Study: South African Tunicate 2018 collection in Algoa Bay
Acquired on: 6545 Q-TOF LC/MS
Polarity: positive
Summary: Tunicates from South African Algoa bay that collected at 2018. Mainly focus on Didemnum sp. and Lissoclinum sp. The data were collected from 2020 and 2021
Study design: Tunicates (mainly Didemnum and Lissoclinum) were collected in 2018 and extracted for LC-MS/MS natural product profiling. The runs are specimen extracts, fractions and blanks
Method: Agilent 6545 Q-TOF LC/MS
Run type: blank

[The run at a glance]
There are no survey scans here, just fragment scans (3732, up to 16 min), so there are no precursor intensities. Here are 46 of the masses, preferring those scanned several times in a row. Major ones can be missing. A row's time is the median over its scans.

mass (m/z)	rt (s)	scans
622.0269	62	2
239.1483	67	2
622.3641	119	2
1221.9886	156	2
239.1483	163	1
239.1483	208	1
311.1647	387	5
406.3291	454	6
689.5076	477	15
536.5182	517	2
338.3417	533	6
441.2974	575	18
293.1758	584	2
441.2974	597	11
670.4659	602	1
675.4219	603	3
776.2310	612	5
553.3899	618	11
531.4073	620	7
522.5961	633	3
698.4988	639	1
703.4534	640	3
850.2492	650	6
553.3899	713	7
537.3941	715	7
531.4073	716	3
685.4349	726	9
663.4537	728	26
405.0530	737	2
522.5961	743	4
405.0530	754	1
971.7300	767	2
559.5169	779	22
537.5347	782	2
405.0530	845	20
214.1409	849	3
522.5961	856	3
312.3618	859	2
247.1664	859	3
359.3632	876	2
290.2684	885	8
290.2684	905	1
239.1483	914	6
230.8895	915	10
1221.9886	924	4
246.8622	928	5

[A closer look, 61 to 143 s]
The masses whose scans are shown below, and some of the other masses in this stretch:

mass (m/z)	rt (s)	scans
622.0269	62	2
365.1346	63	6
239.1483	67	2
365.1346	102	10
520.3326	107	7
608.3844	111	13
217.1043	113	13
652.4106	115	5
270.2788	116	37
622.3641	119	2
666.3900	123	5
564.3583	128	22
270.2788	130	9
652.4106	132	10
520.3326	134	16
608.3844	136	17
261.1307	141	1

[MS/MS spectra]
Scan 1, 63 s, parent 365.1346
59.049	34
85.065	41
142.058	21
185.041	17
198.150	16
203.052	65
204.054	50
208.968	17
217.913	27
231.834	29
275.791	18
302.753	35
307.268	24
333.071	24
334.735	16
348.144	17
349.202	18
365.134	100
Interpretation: Small ions: 85.065 C5H9O+, 59.049 C3H7O+.

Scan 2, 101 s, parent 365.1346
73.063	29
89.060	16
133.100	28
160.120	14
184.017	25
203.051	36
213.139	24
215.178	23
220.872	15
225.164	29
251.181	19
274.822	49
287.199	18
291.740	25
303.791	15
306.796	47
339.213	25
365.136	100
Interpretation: Small ions: 133.100 C10H13+, 89.060 C4H9O2+.

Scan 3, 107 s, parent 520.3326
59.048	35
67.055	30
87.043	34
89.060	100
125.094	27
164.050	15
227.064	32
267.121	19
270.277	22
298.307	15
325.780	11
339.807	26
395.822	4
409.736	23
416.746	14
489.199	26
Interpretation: Ion formula probably C22H50NO12+.

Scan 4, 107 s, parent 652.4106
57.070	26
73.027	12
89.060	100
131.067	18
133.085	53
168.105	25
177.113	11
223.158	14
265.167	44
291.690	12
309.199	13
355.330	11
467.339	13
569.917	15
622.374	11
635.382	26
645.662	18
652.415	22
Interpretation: Composition C28H62NO15+; not identified further.

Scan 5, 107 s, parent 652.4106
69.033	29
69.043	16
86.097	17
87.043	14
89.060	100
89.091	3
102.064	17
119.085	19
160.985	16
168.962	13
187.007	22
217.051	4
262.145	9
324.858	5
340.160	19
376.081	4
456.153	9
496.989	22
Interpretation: Likely HO-PEG14-OH, OCCOCCOCCOCCOCCOCCOCCOCCOCCOCCOCCOCCOCCOCCO (C28H58O15, [M+NH4]+).
Peak formulas, by exact mass:
69.033: C4H5O+
87.043: C4H7O2+
89.060: C4H9O2+ from *CCOCCO
119.085: C9H11+
340.160: C13H26NO9+
Possible structures for C28H58O15 [M+NH4]+ (probability):
HO-PEG14-OH, OCCOCCOCCOCCOCCOCCOCCOCCOCCOCCOCCOCCOCCOCCO 0.83
something else 0.17

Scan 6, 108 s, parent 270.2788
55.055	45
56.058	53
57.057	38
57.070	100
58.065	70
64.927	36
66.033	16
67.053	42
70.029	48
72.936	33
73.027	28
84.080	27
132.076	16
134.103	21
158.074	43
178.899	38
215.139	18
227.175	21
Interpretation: Ion formula probably C17H36NO+. Possibly formed in the source.

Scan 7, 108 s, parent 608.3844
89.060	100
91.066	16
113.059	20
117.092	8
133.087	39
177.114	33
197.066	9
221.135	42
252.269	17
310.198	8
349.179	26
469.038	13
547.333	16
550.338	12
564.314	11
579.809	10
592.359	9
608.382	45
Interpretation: Likely HO-PEG13-OH, OCCOCCOCCOCCOCCOCCOCCOCCOCCOCCOCCOCCOCCO (C26H54O14, [M+NH4]+). Likely class: Organooxygen compounds.
Peak formulas, by exact mass:
89.060: C4H9O2+ from *CCOCCO
113.059: C6H9O2+
117.092: C6H13O2+
133.087: C6H13O3+ from *CCOCCOCCO
197.066: C6H13O7+
252.269: C17H34N+
547.333: C24H51O13+ from *OCCOCCOCCOCCOCCOCCOCCOCCOCCOCCOCCOCCO
608.382: C26H58NO14+ precursor
Possible structures for C26H54O14 [M+NH4]+ (probability):
HO-PEG13-OH, OCCOCCOCCOCCOCCOCCOCCOCCOCCOCCOCCOCCOCCO 0.88
something else 0.12

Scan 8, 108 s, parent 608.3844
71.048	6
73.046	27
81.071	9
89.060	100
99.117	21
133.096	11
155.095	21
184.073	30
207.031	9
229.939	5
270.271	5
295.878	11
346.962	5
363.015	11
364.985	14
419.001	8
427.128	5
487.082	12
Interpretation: Small ions: 99.117 C7H15+, 89.060 C4H9O2+.

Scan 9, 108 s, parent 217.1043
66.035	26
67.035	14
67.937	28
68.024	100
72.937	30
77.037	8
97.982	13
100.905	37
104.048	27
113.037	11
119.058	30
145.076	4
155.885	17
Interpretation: Likely OCNc1nc(NCO)nc(NCO)n1 (C6H12N6O3, [M+H]+).

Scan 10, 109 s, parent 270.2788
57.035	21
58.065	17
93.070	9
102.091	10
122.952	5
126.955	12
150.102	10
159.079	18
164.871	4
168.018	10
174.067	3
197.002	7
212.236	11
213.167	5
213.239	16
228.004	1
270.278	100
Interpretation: Composition C17H36NO+; not identified further. This scan alone may not settle the call.

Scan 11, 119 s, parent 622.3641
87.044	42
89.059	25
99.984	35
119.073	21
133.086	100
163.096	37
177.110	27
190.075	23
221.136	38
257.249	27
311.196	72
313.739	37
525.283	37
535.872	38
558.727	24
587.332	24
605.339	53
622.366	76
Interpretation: Losses from the precursor: NH3 to 605.339. Small ions: 133.086 C6H13O3+, 89.059 C4H9O2+, 87.044 C4H7O2+.

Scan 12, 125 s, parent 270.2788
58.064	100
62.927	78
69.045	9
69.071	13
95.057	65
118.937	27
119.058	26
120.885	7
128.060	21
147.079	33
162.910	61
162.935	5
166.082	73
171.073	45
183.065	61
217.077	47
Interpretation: Composition C17H36NO+; not identified further. This scan alone may not settle the call. Some main peaks are unassigned, so the spectrum may be mixed.

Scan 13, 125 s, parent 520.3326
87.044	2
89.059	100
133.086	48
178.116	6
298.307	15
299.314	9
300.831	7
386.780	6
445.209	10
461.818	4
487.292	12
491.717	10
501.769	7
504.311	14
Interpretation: [M+NH4]+ of C22H46O12: undecaethylene glycol, OCCOCCOCCOCCOCCOCCOCCOCCOCCOCCOCCO. This scan alone may not settle the call.
Peak formulas, by exact mass:
89.059: C4H9O2+ from *CCOCCO
133.086: C6H13O3+ from *CCOCCOCCO
Possible structures for C22H46O12 [M+NH4]+ (probability):
undecaethylene glycol, OCCOCCOCCOCCOCCOCCOCCOCCOCCOCCOCCO 0.92
something else 0.08

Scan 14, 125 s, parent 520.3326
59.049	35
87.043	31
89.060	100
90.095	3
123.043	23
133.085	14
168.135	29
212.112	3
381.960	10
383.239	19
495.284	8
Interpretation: Likely undecaethylene glycol, OCCOCCOCCOCCOCCOCCOCCOCCOCCOCCOCCO (C22H46O12, [M+NH4]+). Likely class: Organooxygen compounds.
Peak formulas, by exact mass:
59.049: C3H7O+
89.060: C4H9O2+ from *CCOCCO
123.043: C7H7O2+
Possible structures for C22H46O12 [M+NH4]+ (probability):
undecaethylene glycol, OCCOCCOCCOCCOCCOCCOCCOCCOCCOCCOCCO 0.83
something else 0.17

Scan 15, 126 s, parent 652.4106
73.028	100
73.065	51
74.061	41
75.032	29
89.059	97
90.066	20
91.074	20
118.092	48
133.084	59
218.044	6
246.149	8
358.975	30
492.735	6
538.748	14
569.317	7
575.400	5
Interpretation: Ion formula probably C28H62NO15+.
Peak formulas, by exact mass:
73.028: C3H5O2+
73.065: C4H9O+
89.059: C4H9O2+
218.044: C11H8NO4+
246.149: C15H20NO2+

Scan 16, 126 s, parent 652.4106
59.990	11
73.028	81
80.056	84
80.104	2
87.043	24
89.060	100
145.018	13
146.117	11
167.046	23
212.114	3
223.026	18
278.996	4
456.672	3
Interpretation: Likely HO-PEG14-OH, OCCOCCOCCOCCOCCOCCOCCOCCOCCOCCOCCOCCOCCOCCO (C28H58O15, [M+NH4]+).
Peak formulas, by exact mass:
73.028: C3H5O2+
87.043: C4H7O2+
89.060: C4H9O2+ from *CCOCCO
Possible structures for C28H58O15 [M+NH4]+ (probability):
HO-PEG14-OH, OCCOCCOCCOCCOCCOCCOCCOCCOCCOCCOCCOCCOCCOCCO 0.83
something else 0.17

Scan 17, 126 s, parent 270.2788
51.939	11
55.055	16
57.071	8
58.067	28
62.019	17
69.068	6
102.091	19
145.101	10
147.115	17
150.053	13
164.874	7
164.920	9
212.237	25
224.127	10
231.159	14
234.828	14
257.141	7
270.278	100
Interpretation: Ion formula probably C17H36NO+. Possibly formed in the source.

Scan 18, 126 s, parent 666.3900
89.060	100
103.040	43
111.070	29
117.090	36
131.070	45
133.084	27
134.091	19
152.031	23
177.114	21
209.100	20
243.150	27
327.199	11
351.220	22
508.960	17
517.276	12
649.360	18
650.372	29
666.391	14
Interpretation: Losses from the precursor: NH3 to 649.360. Small ions: 103.040 C4H7O3+, 89.060 C4H9O2+.

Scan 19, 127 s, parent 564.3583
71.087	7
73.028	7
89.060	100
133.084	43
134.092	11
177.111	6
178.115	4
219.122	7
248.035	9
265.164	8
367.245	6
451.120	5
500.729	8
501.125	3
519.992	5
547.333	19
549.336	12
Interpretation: Likely dodecaethylene glycol, OCCOCCOCCOCCOCCOCCOCCOCCOCCOCCOCCOCCO (C24H50O13, [M+NH4]+). This scan alone may not settle the call.
Peak formulas, by exact mass:
73.028: C3H5O2+
89.060: C4H9O2+ from *CCOCCO
177.111: C8H17O4+ from *CCOCCOCCOCCO
219.122: C10H19O5+
265.164: C12H25O6+ from *CCOCCOCCOCCOCCOCCO
547.333: C24H51O13+
Possible structures for C24H50O13 [M+NH4]+ (probability):
dodecaethylene glycol, OCCOCCOCCOCCOCCOCCOCCOCCOCCOCCOCCOCCO 0.77
OCCOCCOCCOCCOCCOCCCCOCCOCCOCCOCCOCCOO 0.07
COC(COCCOCCOCCOCCOCCOCCOCCOCCOCCOCCO)OC 0.05
something else 0.11

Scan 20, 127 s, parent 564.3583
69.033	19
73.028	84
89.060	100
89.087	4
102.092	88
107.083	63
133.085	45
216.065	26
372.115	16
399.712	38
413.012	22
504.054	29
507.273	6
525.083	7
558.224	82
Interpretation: Ion formula probably C24H54NO13+.
Peak formulas, by exact mass:
69.033: C4H5O+
73.028: C3H5O2+
89.060: C4H9O2+
133.085: C6H13O3+
216.065: C12H10NO3+

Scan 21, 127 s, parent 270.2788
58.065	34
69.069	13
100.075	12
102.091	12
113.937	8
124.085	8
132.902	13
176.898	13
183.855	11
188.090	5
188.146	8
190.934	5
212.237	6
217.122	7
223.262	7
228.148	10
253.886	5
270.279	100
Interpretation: Ion formula probably C17H36NO+.

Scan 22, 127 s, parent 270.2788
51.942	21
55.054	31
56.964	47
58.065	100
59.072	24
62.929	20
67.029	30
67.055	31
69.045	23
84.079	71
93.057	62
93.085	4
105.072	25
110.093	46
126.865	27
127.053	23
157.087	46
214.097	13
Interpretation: Composition C17H36NO+; not identified further. This scan alone may not settle the call. Some main peaks are unassigned, so the spectrum may be mixed.

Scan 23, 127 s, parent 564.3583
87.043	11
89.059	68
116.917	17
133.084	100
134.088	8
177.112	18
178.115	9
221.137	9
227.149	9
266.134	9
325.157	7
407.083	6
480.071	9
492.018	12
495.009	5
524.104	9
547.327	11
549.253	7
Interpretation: Composition C24H54NO13+; not identified further. This scan alone may not settle the call. Some main peaks are unassigned, so the spectrum may be mixed.

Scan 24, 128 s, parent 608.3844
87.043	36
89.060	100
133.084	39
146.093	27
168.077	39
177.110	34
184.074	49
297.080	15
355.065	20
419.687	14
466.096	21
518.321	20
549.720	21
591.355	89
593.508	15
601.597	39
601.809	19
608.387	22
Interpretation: Losses from the precursor: NH3 to 591.355. Small ions: 89.060 C4H9O2+, 87.043 C4H7O2+. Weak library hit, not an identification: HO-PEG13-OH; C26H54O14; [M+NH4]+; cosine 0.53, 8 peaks.

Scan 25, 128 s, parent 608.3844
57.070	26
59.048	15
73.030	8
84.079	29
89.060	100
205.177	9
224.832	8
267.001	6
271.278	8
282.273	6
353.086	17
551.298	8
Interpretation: Likely HO-PEG13-OH, OCCOCCOCCOCCOCCOCCOCCOCCOCCOCCOCCOCCOCCO (C26H54O14, [M+NH4]+).
Peak formulas, by exact mass:
57.070: C4H9+
89.060: C4H9O2+ from *CCOCCO
Possible structures for C26H54O14 [M+NH4]+ (probability):
HO-PEG13-OH, OCCOCCOCCOCCOCCOCCOCCOCCOCCOCCOCCOCCOCCO 0.87
something else 0.13

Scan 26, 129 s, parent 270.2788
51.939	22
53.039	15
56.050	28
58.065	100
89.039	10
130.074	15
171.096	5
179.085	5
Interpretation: Ion formula probably C17H36NO+.
Peak formulas, by exact mass:
53.039: C4H5+
56.050: C3H6N+
58.065: C3H8N+

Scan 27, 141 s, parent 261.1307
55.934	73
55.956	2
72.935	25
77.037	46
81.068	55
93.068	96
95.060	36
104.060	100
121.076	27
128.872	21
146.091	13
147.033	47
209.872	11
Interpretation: Losses from the precursor: C6H12O6 to 81.068. Small ions: 95.060 C5H7N2+.

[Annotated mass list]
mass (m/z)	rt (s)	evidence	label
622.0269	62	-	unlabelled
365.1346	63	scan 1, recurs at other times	unlabelled (perhaps background, or a peak's tail)
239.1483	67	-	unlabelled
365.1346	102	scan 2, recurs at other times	unlabelled (perhaps background, or a peak's tail)
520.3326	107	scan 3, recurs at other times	tentatively C22H50NO12+ (perhaps background, or a peak's tail)
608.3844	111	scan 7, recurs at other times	likely HO-PEG13-OH, C26H54O14 [M+NH4]+, usually a lab contaminant (perhaps background, or a peak's tail)
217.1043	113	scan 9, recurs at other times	likely OCNc1nc(NCO)nc(NCO)n1, C6H12N6O3 [M+H]+, usually a lab contaminant (perhaps background, or a peak's tail)
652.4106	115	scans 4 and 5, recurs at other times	likely HO-PEG14-OH, C28H58O15 [M+NH4]+, usually a lab contaminant (perhaps background, or a peak's tail)
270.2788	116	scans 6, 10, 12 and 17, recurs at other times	tentatively C17H36NO+ (perhaps background, or a peak's tail)
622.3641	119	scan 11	unlabelled
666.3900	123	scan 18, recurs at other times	unlabelled (perhaps background, or a peak's tail)
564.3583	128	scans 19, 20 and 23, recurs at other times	likely dodecaethylene glycol, C24H50O13 [M+NH4]+, usually a lab contaminant (perhaps background, or a peak's tail)
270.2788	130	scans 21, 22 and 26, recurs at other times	tentatively C17H36NO+ (perhaps background, or a peak's tail)
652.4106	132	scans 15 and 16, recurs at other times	likely HO-PEG14-OH, C28H58O15 [M+NH4]+, usually a lab contaminant (perhaps background, or a peak's tail)
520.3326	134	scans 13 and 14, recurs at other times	likely undecaethylene glycol, C22H46O12 [M+NH4]+, usually a lab contaminant (perhaps background, or a peak's tail)
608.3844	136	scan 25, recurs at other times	likely HO-PEG13-OH, C26H54O14 [M+NH4]+, usually a lab contaminant (perhaps background, or a peak's tail)
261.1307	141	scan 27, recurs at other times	unlabelled (perhaps background, or a peak's tail)